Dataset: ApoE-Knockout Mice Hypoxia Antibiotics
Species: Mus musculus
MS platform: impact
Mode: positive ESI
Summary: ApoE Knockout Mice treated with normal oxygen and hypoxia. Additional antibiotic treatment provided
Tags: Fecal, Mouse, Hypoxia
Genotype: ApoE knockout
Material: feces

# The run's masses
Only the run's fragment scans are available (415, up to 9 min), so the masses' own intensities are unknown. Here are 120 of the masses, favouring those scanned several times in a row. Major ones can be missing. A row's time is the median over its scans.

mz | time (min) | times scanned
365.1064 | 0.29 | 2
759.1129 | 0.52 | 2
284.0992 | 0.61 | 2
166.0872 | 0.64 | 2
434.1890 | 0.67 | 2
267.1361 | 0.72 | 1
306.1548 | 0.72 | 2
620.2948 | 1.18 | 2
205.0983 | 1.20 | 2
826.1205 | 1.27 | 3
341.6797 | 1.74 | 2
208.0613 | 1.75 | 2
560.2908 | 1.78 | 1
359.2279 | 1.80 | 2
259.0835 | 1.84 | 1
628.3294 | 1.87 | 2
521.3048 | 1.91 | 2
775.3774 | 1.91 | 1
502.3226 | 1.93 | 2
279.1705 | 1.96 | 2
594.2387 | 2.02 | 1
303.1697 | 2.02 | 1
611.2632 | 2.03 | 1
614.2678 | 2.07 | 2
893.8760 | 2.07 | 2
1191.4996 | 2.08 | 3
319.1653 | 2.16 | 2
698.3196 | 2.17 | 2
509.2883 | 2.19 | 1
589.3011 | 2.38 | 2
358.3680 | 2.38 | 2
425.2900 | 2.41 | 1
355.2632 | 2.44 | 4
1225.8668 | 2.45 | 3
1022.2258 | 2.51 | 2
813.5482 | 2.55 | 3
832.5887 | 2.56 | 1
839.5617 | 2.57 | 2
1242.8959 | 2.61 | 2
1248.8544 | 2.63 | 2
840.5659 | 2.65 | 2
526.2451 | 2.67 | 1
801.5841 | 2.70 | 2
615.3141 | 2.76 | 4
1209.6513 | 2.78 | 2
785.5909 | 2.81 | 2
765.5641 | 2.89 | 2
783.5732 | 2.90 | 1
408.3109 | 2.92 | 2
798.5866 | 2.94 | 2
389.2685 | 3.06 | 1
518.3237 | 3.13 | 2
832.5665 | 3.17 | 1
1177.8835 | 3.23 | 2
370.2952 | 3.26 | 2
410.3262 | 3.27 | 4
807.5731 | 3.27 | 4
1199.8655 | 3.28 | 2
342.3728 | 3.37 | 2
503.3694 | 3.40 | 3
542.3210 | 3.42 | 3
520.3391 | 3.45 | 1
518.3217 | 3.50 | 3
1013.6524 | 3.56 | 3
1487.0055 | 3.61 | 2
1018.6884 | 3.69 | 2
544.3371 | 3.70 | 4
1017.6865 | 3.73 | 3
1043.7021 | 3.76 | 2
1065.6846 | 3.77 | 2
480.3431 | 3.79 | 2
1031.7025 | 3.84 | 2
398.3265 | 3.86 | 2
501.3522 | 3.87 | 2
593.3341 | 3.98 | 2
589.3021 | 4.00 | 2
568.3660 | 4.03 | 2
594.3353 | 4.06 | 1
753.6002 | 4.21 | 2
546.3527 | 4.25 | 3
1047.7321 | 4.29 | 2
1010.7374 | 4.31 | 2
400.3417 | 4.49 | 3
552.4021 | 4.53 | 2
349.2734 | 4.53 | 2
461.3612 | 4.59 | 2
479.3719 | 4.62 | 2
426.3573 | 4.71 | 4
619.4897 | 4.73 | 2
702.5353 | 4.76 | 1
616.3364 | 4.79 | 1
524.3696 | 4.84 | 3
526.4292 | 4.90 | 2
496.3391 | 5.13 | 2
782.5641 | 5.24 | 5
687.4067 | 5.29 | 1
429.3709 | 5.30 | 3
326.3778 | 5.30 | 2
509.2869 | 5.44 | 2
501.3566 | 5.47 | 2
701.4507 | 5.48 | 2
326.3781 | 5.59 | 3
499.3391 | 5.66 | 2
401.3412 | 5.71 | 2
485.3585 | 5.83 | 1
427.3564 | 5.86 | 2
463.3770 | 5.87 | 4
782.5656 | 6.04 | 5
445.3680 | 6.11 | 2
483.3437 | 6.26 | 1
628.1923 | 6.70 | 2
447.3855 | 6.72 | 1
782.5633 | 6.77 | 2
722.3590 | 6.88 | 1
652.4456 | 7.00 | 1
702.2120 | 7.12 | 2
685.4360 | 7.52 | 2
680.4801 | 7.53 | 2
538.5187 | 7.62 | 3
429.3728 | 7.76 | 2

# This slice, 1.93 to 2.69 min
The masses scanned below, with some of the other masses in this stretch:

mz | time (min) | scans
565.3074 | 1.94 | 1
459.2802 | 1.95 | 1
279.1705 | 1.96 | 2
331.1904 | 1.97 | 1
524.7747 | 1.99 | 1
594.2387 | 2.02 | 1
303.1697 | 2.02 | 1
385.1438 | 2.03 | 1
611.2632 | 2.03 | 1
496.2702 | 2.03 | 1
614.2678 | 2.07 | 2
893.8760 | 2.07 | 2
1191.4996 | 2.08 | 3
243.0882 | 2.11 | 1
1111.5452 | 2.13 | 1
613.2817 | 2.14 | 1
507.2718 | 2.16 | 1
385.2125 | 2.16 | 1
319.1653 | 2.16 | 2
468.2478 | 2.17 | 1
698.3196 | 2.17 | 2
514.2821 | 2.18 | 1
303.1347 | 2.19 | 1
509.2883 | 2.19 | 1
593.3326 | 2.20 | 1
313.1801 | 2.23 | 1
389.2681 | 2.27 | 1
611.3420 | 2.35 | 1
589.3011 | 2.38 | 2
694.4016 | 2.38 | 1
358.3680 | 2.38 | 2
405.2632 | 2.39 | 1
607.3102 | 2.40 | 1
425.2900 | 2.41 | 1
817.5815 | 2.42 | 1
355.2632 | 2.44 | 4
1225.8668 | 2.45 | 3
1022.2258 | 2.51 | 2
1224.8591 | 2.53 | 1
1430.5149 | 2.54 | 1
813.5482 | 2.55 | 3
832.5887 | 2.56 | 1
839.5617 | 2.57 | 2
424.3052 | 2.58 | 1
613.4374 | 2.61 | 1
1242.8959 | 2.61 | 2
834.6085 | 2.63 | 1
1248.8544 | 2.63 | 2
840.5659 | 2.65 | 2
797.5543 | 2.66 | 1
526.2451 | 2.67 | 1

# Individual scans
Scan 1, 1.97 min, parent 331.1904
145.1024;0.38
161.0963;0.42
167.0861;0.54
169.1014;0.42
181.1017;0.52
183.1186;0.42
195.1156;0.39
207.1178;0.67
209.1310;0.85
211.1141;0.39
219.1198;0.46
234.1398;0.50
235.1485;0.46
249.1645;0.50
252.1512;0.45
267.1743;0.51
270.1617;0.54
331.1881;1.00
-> Mass differences fit CH2O2 + H2O to 267.1743. Small ions: 169.1014 C13H13+, 145.1024 C11H13+. No confident formula. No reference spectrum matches.

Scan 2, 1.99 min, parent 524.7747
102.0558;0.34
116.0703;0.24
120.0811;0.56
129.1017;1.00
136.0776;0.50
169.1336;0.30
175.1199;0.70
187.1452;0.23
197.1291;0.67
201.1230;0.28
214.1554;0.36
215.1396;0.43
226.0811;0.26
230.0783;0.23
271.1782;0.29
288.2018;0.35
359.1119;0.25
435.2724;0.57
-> Small ions: 120.0811 C8H10N+, 116.0703 C5H10NO2+, 102.0558 C4H8NO2+. No confident formula. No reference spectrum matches.

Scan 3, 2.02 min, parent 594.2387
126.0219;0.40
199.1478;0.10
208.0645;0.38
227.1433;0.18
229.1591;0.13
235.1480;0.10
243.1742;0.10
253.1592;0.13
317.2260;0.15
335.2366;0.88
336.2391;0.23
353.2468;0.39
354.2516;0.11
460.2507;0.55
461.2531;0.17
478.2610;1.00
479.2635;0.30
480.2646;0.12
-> Likely formula C26H43NO10S2 ([M+H]+, ion C26H44NO10S2+). Class: Steroids and steroid derivatives.
Possible structures for C26H43NO10S2 [M+H]+ (probability):
  CC(CCC(=O)NCCS(=O)(=O)O)C1CCC2C3C(=O)CC4CC(OS(=O)(=O)O)CCC4(C)C3CC(O)C12C (in silico) 4%
  CC(CCC(=O)NCCS(=O)(=O)O)C1CCC2C3C(OS(=O)(=O)O)CC4CC(=O)CCC4(C)C3CC(O)C12C (in silico) 3%
  CC(CCC(=O)NCCS(=O)(=O)O)C1CCC2C3C(O)CC4CC(=O)CCC4(C)C3CC(OS(=O)(=O)O)C12C (in silico) 3%
  something else 90%
Peak assignments:
  m/z 126.0219 C2H8NO3S+
  m/z 199.1478 C15H19+
  m/z 208.0645 C7H14NO4S+
  m/z 227.1433 C16H19O+
  m/z 229.1591 C16H21O+
  m/z 235.1480 C18H19+
  m/z 243.1742 C17H23O+
  m/z 253.1592 C18H21O+
  m/z 317.2260 C24H29+
  m/z 335.2366 C24H31O+
  m/z 353.2468 C24H33O2+
  m/z 460.2507 C23H40O7S+•

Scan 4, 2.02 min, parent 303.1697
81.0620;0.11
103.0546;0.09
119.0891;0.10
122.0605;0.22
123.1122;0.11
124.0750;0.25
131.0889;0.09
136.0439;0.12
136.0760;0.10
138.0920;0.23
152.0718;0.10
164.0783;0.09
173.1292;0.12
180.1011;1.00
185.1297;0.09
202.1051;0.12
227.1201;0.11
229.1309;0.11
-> Best ion formula, uncertain: C17H23N2O3+.
Peak assignments:
  m/z 103.0546 C8H7+
  m/z 122.0605 C7H8NO+ loss of C10H15NO2
  m/z 124.0750 C7H10NO+ loss of C10H13NO2
  m/z 136.0760 C8H10NO+ loss of C9H13NO2
  m/z 138.0920 C8H12NO+ loss of C9H11NO2
  m/z 152.0718 C8H10NO2+ loss of C9H13NO
  m/z 173.1292 C8H17N2O2+ loss of C9H6O
  m/z 180.1011 C10H14NO2+ loss of C7H9NO
  m/z 185.1297 C9H17N2O2+ loss of C8H6O
  m/z 227.1201 C14H15N2O+ loss of C3H8O2

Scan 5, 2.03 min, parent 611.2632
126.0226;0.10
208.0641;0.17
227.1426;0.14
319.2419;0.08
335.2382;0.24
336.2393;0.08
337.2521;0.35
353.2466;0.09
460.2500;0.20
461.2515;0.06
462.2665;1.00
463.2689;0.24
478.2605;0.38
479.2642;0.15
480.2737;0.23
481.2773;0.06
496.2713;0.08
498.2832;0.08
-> Comes out with scan 3, and the two masses fit one molecule, C26H43NO10S2, as [M+H]+ there and [M+NH4]+ here. The ion is then C26H47N2O10S2+.
Peak assignments:
  m/z 126.0226 C2H8NO3S+
  m/z 208.0641 C7H14NO4S+
  m/z 227.1426 C16H19O+
  m/z 460.2500 C23H40O7S+•

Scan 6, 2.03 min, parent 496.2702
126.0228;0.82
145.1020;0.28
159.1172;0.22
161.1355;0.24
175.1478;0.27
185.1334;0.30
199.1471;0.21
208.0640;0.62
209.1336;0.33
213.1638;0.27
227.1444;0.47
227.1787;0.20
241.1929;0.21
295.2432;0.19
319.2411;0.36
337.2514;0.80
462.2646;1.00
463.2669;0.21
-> Best ion formula, uncertain: C26H42NO6S+.
Peak assignments:
  m/z 126.0228 C2H8NO3S+
  m/z 145.1020 C11H13+
  m/z 159.1172 C12H15+
  m/z 161.1355 C9H21S+
  m/z 175.1478 C13H19+
  m/z 185.1334 C14H17+
  m/z 199.1471 C15H19+
  m/z 208.0640 C7H14NO4S+
  m/z 209.1336 C16H17+
  m/z 213.1638 C16H21+
  m/z 227.1444 C16H19O+
  m/z 227.1787 C17H23+
  m/z 295.2432 C22H31+
  m/z 319.2411 C24H31+
  m/z 337.2514 C24H33O+

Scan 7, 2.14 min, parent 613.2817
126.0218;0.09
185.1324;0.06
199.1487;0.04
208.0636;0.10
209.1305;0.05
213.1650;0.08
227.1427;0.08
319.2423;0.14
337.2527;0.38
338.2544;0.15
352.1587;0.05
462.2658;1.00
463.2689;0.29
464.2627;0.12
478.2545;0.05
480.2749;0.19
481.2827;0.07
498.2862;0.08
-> Tentatively 3-Sulfocholyltaurine, CC(CCC(=O)NCCS(=O)(=O)O)C1CCC2C3C(O)CC4CC(OS(=O)(=O)O)CCC4(C)C3CC(O)C12C or a related isomer (C26H45NO10S2, [M+NH4]+).
Possible structures for C26H45NO10S2 [M+NH4]+ (probability):
  3-Sulfocholyltaurine, CC(CCC(=O)NCCS(=O)(=O)O)C1CCC2C3C(O)CC4CC(OS(=O)(=O)O)CCC4(C)C3CC(O)C12C 28%
  CC(CCC(=O)NCCS(=O)(=O)O)C1CCC2C3C(OS(=O)(=O)O)CC4CC(O)CCC4(C)C3CC(O)C12C 14%
  CC(CCC(=O)NCCS(=O)(=O)O)C1CCC2C3C(O)CC4CC(O)CCC4(C)C3CC(OS(=O)(=O)O)C12C (in silico) 3%
  something else 55%
Peak assignments:
  m/z 126.0218 C2H8NO3S+
  m/z 185.1324 C14H17+
  m/z 199.1487 C15H19+
  m/z 208.0636 C7H14NO4S+
  m/z 213.1650 C16H21+
  m/z 227.1427 C16H19O+
  m/z 352.1587 C14H26NO9+
  m/z 481.2827 C23H45O8S+ loss of C3H4N2O2S

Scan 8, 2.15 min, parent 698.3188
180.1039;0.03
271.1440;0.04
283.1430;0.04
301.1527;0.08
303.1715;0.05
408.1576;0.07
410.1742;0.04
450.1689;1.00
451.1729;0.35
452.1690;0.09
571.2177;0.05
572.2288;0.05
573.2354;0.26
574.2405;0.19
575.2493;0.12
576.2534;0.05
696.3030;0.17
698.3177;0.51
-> Likely formula C35H47N5O8S ([M+H]+, ion C35H48N5O8S+).
Possible structures for C35H47N5O8S [M+H]+ (probability):
  C=CC1=C(C)C(Cc2[nH]c(Cc3[nH]c(CC4NC(=O)C(CC)=C4C)c(C)c3CCC(=O)O)c(CCC(=O)NCCS(=O)(=O)O)c2C)NC1=O (in silico) 15%
  something else 85%
Peak assignments:
  m/z 303.1715 C17H23N2O3+
  m/z 452.1690 C25H26NO7+
  m/z 572.2288 C30H38NO8S+ loss of C5H10N4
  m/z 698.3177 precursor

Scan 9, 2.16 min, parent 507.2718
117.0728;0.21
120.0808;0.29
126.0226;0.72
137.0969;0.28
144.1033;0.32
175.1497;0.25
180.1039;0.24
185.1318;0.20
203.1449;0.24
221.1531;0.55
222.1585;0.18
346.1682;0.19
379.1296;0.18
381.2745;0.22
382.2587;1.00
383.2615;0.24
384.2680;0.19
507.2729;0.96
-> Best ion formula, uncertain: C23H43N2O8S+.
Possible structures for C23H42N2O8S [M+H]+ (probability):
  C[N+](C)(C)CC(CC(=O)[O-])OC(=O)CCCCCCCC=CCCCC(=O)NCCS(=O)(=O)O (in silico) 18%
  something else 82%
Peak assignments:
  m/z 117.0728 C6H13S+
  m/z 120.0808 C8H10N+
  m/z 126.0226 C2H8NO3S+
  m/z 137.0969 C9H13O+
  m/z 144.1033 C7H14NO2+
  m/z 175.1497 C13H19+
  m/z 185.1318 C14H17+
  m/z 203.1449 C14H19O+
  m/z 221.1531 C14H21O2+
  m/z 346.1682 C16H28NO5S+ loss of C7H15NO3
  m/z 379.1296 C15H25NO8S+•
  m/z 381.2745 C21H37N2O4+ loss of C2H6O4S
  m/z 382.2587 C21H36NO5+ loss of C2H7NO3S
  m/z 507.2729 precursor

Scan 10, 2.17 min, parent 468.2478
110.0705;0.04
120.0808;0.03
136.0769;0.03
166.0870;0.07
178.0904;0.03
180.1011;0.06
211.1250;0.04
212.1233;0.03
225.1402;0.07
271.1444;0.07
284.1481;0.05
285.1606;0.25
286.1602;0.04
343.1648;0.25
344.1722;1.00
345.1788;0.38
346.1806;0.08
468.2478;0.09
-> Tentative formulas, best first: C26H34N3O5+ 0.16. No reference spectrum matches.

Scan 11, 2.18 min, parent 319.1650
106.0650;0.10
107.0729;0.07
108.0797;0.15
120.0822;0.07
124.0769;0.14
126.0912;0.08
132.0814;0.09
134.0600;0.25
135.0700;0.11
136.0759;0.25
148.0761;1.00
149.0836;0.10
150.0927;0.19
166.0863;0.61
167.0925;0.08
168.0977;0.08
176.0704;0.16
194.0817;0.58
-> Likely formula C17H22N2O4 ([M+H]+, ion C17H23N2O4+).
Peak assignments:
  m/z 106.0650 C7H8N+
  m/z 120.0822 C8H10N+ loss of C9H13NO4
  m/z 124.0769 C7H10NO+ loss of C10H13NO3
  m/z 126.0912 C7H12NO+ loss of C10H11NO3
  m/z 132.0814 C9H10N+ loss of C8H13NO4
  m/z 134.0600 C8H8NO+ loss of C9H15NO3
  m/z 136.0759 C8H10NO+ loss of C9H13NO3
  m/z 148.0761 C9H10NO+ loss of C8H13NO3
  m/z 150.0927 C9H12NO+ loss of C8H11NO3
  m/z 166.0863 C9H12NO2+ loss of C8H11NO2
  m/z 176.0704 C10H10NO2+ loss of C7H13NO2
  m/z 194.0817 C10H12NO3+ loss of C7H11NO

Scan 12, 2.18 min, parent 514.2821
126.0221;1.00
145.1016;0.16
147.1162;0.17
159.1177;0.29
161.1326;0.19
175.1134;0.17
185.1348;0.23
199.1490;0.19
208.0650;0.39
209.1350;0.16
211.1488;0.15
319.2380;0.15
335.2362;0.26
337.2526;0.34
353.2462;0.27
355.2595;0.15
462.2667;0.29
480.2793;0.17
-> Ion formula C26H44NO7S+; adduct and structure open. This scan alone may not settle the call.
Peak assignments:
  m/z 126.0221 C2H8NO3S+
  m/z 145.1016 C11H13+
  m/z 147.1162 C11H15+
  m/z 159.1177 C12H15+
  m/z 161.1326 C12H17+
  m/z 175.1134 C12H15O+
  m/z 185.1348 C11H21S+
  m/z 199.1490 C15H19+
  m/z 208.0650 C7H14NO4S+
  m/z 209.1350 C13H21S+
  m/z 211.1488 C16H19+
  m/z 335.2362 C24H31O+
  m/z 337.2526 C24H33O+
  m/z 353.2462 C24H33O2+

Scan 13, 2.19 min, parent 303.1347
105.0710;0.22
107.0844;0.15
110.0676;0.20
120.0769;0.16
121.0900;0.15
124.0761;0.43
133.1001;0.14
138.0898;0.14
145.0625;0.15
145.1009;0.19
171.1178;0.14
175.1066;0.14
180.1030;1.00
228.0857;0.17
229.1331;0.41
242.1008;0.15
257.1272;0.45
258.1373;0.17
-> Best ion formula, uncertain: C16H19N2O4+.
Possible structures for C16H18N2O4 [M+H]+ (probability):
  COC(=O)C(Cc1ccccc1)NC(=O)NCc1ccco1 16%
  something else 84%
Peak assignments:
  m/z 105.0710 C8H9+ loss of C8H10N2O4
  m/z 121.0900 C8H11N+•
  m/z 124.0761 C7H10NO+ loss of C9H9NO3
  m/z 145.1009 C11H13+ loss of C5H6N2O4
  m/z 171.1178 C13H15+ loss of C3H4N2O4
  m/z 180.1030 C10H14NO2+ loss of C6H5NO2
  m/z 229.1331 C14H17N2O+ loss of C2H2O3
  m/z 257.1272 C15H17N2O2+ loss of CH2O2
  m/z 258.1373 C15H18N2O2+•

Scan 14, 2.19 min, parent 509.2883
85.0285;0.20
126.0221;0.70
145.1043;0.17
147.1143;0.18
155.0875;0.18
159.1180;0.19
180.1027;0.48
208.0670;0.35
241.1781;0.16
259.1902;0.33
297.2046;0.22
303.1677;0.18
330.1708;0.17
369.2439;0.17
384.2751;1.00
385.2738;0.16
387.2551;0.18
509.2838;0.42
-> Likely formula C23H44N2O8S ([M+H]+, ion C23H45N2O8S+). Class: Fatty Acyls. This scan alone may not settle the call.
Possible structures for C23H44N2O8S [M+H]+ (probability):
  C[N+](C)(C)CC(CC(=O)[O-])OC(=O)CCCCCCCCCCCCC(=O)NCCS(=O)(=O)O (in silico) 18%
  something else 82%
Peak assignments:
  m/z 85.0285 C4H5O2+
  m/z 126.0221 C2H8NO3S+
  m/z 145.1043 C8H17S+
  m/z 147.1143 C6H15N2O2+
  m/z 159.1180 C12H15+
  m/z 180.1027 C10H14NO2+
  m/z 208.0670 C10H12N2OS+•
  m/z 259.1902 C14H27O4+
  m/z 384.2751 C21H38NO5+ loss of C2H7NO3S
  m/z 387.2551 C21H39O4S+ loss of C2H6N2O4

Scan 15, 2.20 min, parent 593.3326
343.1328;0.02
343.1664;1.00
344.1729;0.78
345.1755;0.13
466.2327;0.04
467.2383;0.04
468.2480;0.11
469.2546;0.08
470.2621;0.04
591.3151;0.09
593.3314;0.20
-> Likely formula C33H44N4O6 ([M+H]+, ion C33H45N4O6+).
Possible structures for C33H44N4O6 [M+H]+ (probability):
  CCC1=C(C)C(=O)NC1CC1=NC(=Cc2[nH]c(CC3NC(=O)C(CC)C3C)c(C)c2CCC(=O)O)C(CCC(=O)O)=C1C (in silico) 12%
  CCC=C(C)C(Cc1[nH]c(C=C2N=C(CC3NC(=O)C(C)=C3CC)C(C)=C2CCC(=O)O)c(CCC(=O)O)c1C)NC=O 4%
  something else 84%
Peak assignments:
  m/z 343.1664 C19H23N2O4+
  m/z 344.1729 C19H24N2O4+•
  m/z 466.2327 C26H32N3O5+ loss of C7H13NO
  m/z 468.2480 C26H34N3O5+ loss of C7H11NO
  m/z 593.3314 precursor

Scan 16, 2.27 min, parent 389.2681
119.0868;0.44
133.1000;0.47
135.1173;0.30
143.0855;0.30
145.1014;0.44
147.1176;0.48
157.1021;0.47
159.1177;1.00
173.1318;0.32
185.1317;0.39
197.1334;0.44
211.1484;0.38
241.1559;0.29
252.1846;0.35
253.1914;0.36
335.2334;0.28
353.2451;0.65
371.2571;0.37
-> Likely formula C24H40O6 ([M+H-2H2O]+, ion C24H37O4+).
Possible structures (probability):
  1beta-Hydroxycholic acid, CC(CCC(=O)O)C1CCC2C3C(O)CC4CC(O)CC(O)C4(C)C3CC(O)C12C as [M+H-2H2O]+ 6%
  3-Dehydrocholic acid, CC(CCC(=O)O)C1CCC2C3C(O)CC4CC(=O)CCC4(C)C3CC(O)C12C as [M+H-H2O]+ 5%
  CC(CCC(=O)O)C1CCC2C3C(O)C(O)C4CC(O)CCC4(C)C3CC(O)C12C as [M+H-2H2O]+ 4%
  CC(CCC(=O)OO)C1CCC2C3C(O)CC4CC(O)CCC4(C)C3CC(O)C12C as [M+H-2H2O]+ 4%
  CC(CCC(=O)O)C1CCC2C3C(O)CC4(O)CC(O)CCC4(C)C3CC(O)C12C as [M+H-2H2O]+ 3%
  something else 78%
Peak assignments:
  m/z 119.0868 C9H11+
  m/z 135.1173 C10H15+
  m/z 143.0855 C11H11+
  m/z 145.1014 C11H13+
  m/z 147.1176 C11H15+
  m/z 157.1021 C12H13+
  m/z 159.1177 C12H15+
  m/z 173.1318 C13H17+
  m/z 185.1317 C14H17+
  m/z 197.1334 C15H17+ loss of C9H20O4
  m/z 211.1484 C16H19+ loss of C8H18O4
  m/z 371.2571 C24H35O3+ loss of H2O

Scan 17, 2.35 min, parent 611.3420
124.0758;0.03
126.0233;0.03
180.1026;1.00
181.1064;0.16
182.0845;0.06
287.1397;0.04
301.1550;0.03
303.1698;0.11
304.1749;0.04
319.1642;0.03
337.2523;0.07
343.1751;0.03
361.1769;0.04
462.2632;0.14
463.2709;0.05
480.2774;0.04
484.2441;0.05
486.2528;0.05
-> Best ion formula, uncertain: C33H47N4O7+.
Possible structures for C33H46N4O7 [M+H]+ (probability):
  CCC1C(C=C2NC(Cc3[nH]c(CC4NC(=O)C(C(C)O)=C4C)c(C)c3CCC(=O)O)=C(CCC(=O)O)C2C)NC(=O)C1C 6%
  CC=C1C(O)NC(Cc2[nH]c(C=c3[nH]c(=C(O)C4NC(=O)C(C)C4CC)c(C)c3CCC(=O)O)c(CCC(=O)O)c2C)C1C 5%
  CCC1=C(C)C(Cc2[nH]c(Cc3[nH]c(CC4NC(O)C(C)C4CC)c(C)c3CCC(=O)O)c(CCC(=O)O)c2CO)=NC1=O 3%
  something else 86%
Peak assignments:
  m/z 180.1026 C10H14NO2+
  m/z 303.1698 C17H23N2O3+
  m/z 337.2523 C24H33O+
  m/z 484.2441 C26H34N3O6+ loss of C7H13NO

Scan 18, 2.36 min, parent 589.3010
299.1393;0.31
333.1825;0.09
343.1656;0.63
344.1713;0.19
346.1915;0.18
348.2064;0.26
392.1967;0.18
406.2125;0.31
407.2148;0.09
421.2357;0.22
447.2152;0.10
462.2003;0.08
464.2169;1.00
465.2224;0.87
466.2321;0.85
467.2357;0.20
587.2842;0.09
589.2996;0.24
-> Likely formula C33H40N4O6 ([M+H]+, ion C33H41N4O6+).
Possible structures for C33H40N4O6 [M+H]+ (probability):
  CC=C1C(=CC2=NC(=Cc3[nH]c(CC4NC(=O)C(CC)=C4C)c(C)c3CCC(=O)O)C(CCC(=O)O)=C2C)NC(=O)C1C (in silico) 13%
  something else 87%
Peak assignments:
  m/z 299.1393 C17H19N2O3+
  m/z 333.1825 C18H25N2O4+
  m/z 343.1656 C19H23N2O4+
  m/z 346.1915 C22H24N3O+
  m/z 348.2064 C22H26N3O+
  m/z 392.1967 C23H26N3O3+ loss of C10H15NO3
  m/z 406.2125 C24H28N3O3+ loss of C9H13NO3
  m/z 447.2152 C28H31O5+ loss of C5H10N4O
  m/z 462.2003 C26H28N3O5+ loss of C7H13NO
  m/z 464.2169 C26H30N3O5+ loss of C7H11NO
  m/z 466.2321 C26H32N3O5+ loss of C7H9NO
  m/z 589.2996 precursor

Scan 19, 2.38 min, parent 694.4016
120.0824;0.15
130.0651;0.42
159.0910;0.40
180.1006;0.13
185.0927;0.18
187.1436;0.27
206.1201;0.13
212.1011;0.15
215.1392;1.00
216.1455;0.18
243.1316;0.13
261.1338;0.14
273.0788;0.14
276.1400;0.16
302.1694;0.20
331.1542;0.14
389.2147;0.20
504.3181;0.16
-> Small ions: 130.0651 C9H8N+. No confident formula. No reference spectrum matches.

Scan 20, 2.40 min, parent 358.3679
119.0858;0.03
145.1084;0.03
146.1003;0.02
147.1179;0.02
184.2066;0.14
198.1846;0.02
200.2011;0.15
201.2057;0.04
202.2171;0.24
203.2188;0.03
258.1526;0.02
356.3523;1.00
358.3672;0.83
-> Likely formula C22H48NO2 ([M]+, ion C22H48NO2+).

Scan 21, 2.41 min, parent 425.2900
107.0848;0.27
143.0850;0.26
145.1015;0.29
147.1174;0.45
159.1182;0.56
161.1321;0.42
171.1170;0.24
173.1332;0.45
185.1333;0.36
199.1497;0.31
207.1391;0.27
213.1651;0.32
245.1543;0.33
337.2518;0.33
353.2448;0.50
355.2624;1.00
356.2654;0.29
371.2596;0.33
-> Best ion formula, uncertain: C24H41O6+.
Peak assignments:
  m/z 107.0848 C8H11+
  m/z 143.0850 C11H11+
  m/z 145.1015 C11H13+
  m/z 147.1174 C11H15+
  m/z 159.1182 C12H15+
  m/z 161.1321 C12H17+
  m/z 171.1170 C13H15+
  m/z 173.1332 C13H17+
  m/z 185.1333 C14H17+
  m/z 199.1497 C15H19+
  m/z 207.1391 C13H19O2+
  m/z 213.1651 C16H21+
  m/z 371.2596 C24H35O3+ loss of 3 H2O

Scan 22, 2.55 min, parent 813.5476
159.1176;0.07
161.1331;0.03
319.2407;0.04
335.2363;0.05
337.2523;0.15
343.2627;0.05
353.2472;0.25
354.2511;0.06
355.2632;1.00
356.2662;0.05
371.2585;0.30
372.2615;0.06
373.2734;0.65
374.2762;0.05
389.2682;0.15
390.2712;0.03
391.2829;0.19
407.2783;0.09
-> Best ion formula, uncertain: C48H77O10+. This scan alone may not settle the call.
Possible structures for C24H38O5 [2M+H]+ (probability):
  CC(CCC(=O)O)C1CCC2C3C(O)C(=O)C4CC(O)CCC4(C)C3CCC12C 10%
  something else 90%
Peak assignments:
  m/z 159.1176 C12H15+
  m/z 335.2363 C24H31O+
  m/z 337.2523 C24H33O+
  m/z 343.2627 C23H35O2+
  m/z 353.2472 C24H33O2+
  m/z 355.2632 C24H35O2+
  m/z 371.2585 C24H35O3+
  m/z 373.2734 C24H37O3+
  m/z 389.2682 C24H37O4+
  m/z 391.2829 C24H39O4+
  m/z 407.2783 C24H39O5+

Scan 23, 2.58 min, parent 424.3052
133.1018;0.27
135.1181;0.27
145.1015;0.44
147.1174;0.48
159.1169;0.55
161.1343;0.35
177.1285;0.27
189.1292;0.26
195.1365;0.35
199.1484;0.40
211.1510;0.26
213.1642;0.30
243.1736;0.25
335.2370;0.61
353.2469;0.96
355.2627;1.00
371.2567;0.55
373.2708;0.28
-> Ion formula C24H42NO5+; adduct and structure open. Class: Steroids and steroid derivatives.
Peak assignments:
  m/z 133.1018 C10H13+
  m/z 135.1181 C10H15+
  m/z 145.1015 C11H13+
  m/z 147.1174 C11H15+
  m/z 159.1169 C12H15+
  m/z 177.1285 C12H17O+
  m/z 189.1292 C13H17O+
  m/z 199.1484 C15H19+
  m/z 213.1642 C16H21+
  m/z 335.2370 C24H31O+
  m/z 353.2469 C24H33O2+
  m/z 371.2567 C24H35O3+ loss of 2 H2O + NH3

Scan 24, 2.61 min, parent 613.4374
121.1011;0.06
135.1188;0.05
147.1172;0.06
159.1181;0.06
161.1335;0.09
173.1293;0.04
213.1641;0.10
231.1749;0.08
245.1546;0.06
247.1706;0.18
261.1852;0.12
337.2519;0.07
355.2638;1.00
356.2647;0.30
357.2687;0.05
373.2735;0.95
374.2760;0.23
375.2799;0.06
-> Small ions: 161.1335 C12H17+, 159.1181 C12H15+, 147.1172 C11H15+, 121.1011 C9H13+. No confident formula. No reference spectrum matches.

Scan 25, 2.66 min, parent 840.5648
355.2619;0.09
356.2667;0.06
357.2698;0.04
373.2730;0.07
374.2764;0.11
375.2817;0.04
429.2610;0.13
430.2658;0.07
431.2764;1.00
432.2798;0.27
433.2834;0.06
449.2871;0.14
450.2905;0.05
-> Ion formula C48H80NaO10+; adduct and structure open. The selected precursor is its M+1 isotope peak.

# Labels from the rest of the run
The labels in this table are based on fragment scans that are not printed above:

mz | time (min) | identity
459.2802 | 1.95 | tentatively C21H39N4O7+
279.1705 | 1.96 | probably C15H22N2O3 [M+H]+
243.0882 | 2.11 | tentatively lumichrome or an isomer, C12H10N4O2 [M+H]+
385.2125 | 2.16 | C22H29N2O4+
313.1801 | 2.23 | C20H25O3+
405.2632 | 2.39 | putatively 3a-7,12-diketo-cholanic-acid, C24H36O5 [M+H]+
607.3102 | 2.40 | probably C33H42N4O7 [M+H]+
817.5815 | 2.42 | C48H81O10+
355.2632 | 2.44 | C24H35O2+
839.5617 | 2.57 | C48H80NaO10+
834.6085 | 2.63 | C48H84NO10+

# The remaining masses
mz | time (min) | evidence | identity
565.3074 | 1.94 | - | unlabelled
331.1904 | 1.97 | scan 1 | unlabelled
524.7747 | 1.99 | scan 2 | unlabelled
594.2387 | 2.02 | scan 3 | probably C26H43NO10S2 [M+H]+
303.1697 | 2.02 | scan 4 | tentatively C17H23N2O3+
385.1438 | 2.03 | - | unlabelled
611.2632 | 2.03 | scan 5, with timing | probably [M+NH4]+ of the molecule that gives 594.2387 (C26H43NO10S2)
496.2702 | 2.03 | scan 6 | tentatively C26H42NO6S+
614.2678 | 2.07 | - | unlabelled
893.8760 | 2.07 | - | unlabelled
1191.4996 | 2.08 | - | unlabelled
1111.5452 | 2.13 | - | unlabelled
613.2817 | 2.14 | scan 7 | tentatively 3-Sulfocholyltaurine or an isomer, C26H45NO10S2 [M+NH4]+
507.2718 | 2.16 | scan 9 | tentatively C23H43N2O8S+
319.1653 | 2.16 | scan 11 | probably C17H22N2O4 [M+H]+
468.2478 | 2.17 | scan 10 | unlabelled
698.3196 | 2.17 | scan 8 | probably C35H47N5O8S [M+H]+
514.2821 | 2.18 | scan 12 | probably C26H44NO7S+
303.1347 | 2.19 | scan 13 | tentatively C16H19N2O4+
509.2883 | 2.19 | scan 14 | probably C23H44N2O8S [M+H]+
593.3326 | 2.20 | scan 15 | probably C33H44N4O6 [M+H]+
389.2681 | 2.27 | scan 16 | probably C24H40O6 [M+H-2H2O]+
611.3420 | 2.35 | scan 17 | tentatively C33H47N4O7+
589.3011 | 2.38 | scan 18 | probably C33H40N4O6 [M+H]+
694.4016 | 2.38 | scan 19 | unlabelled
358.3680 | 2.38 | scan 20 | probably C22H48NO2 [M]+
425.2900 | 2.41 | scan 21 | tentatively C24H41O6+
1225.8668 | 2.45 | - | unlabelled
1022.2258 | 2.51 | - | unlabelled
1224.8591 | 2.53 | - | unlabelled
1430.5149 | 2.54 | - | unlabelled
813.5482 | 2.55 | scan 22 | tentatively C48H77O10+
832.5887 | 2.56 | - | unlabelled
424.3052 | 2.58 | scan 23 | C24H42NO5+
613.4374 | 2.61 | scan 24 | unlabelled
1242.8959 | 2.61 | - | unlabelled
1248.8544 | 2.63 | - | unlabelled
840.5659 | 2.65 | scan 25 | perhaps an isotope peak of C48H80NaO10+
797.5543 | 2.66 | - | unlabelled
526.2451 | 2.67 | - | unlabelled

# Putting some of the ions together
- At 2.02 min, 2 masses probably come from one molecule, C26H43NO10S2: 594.2387 [M+H]+ and 611.2632 [M+NH4]+.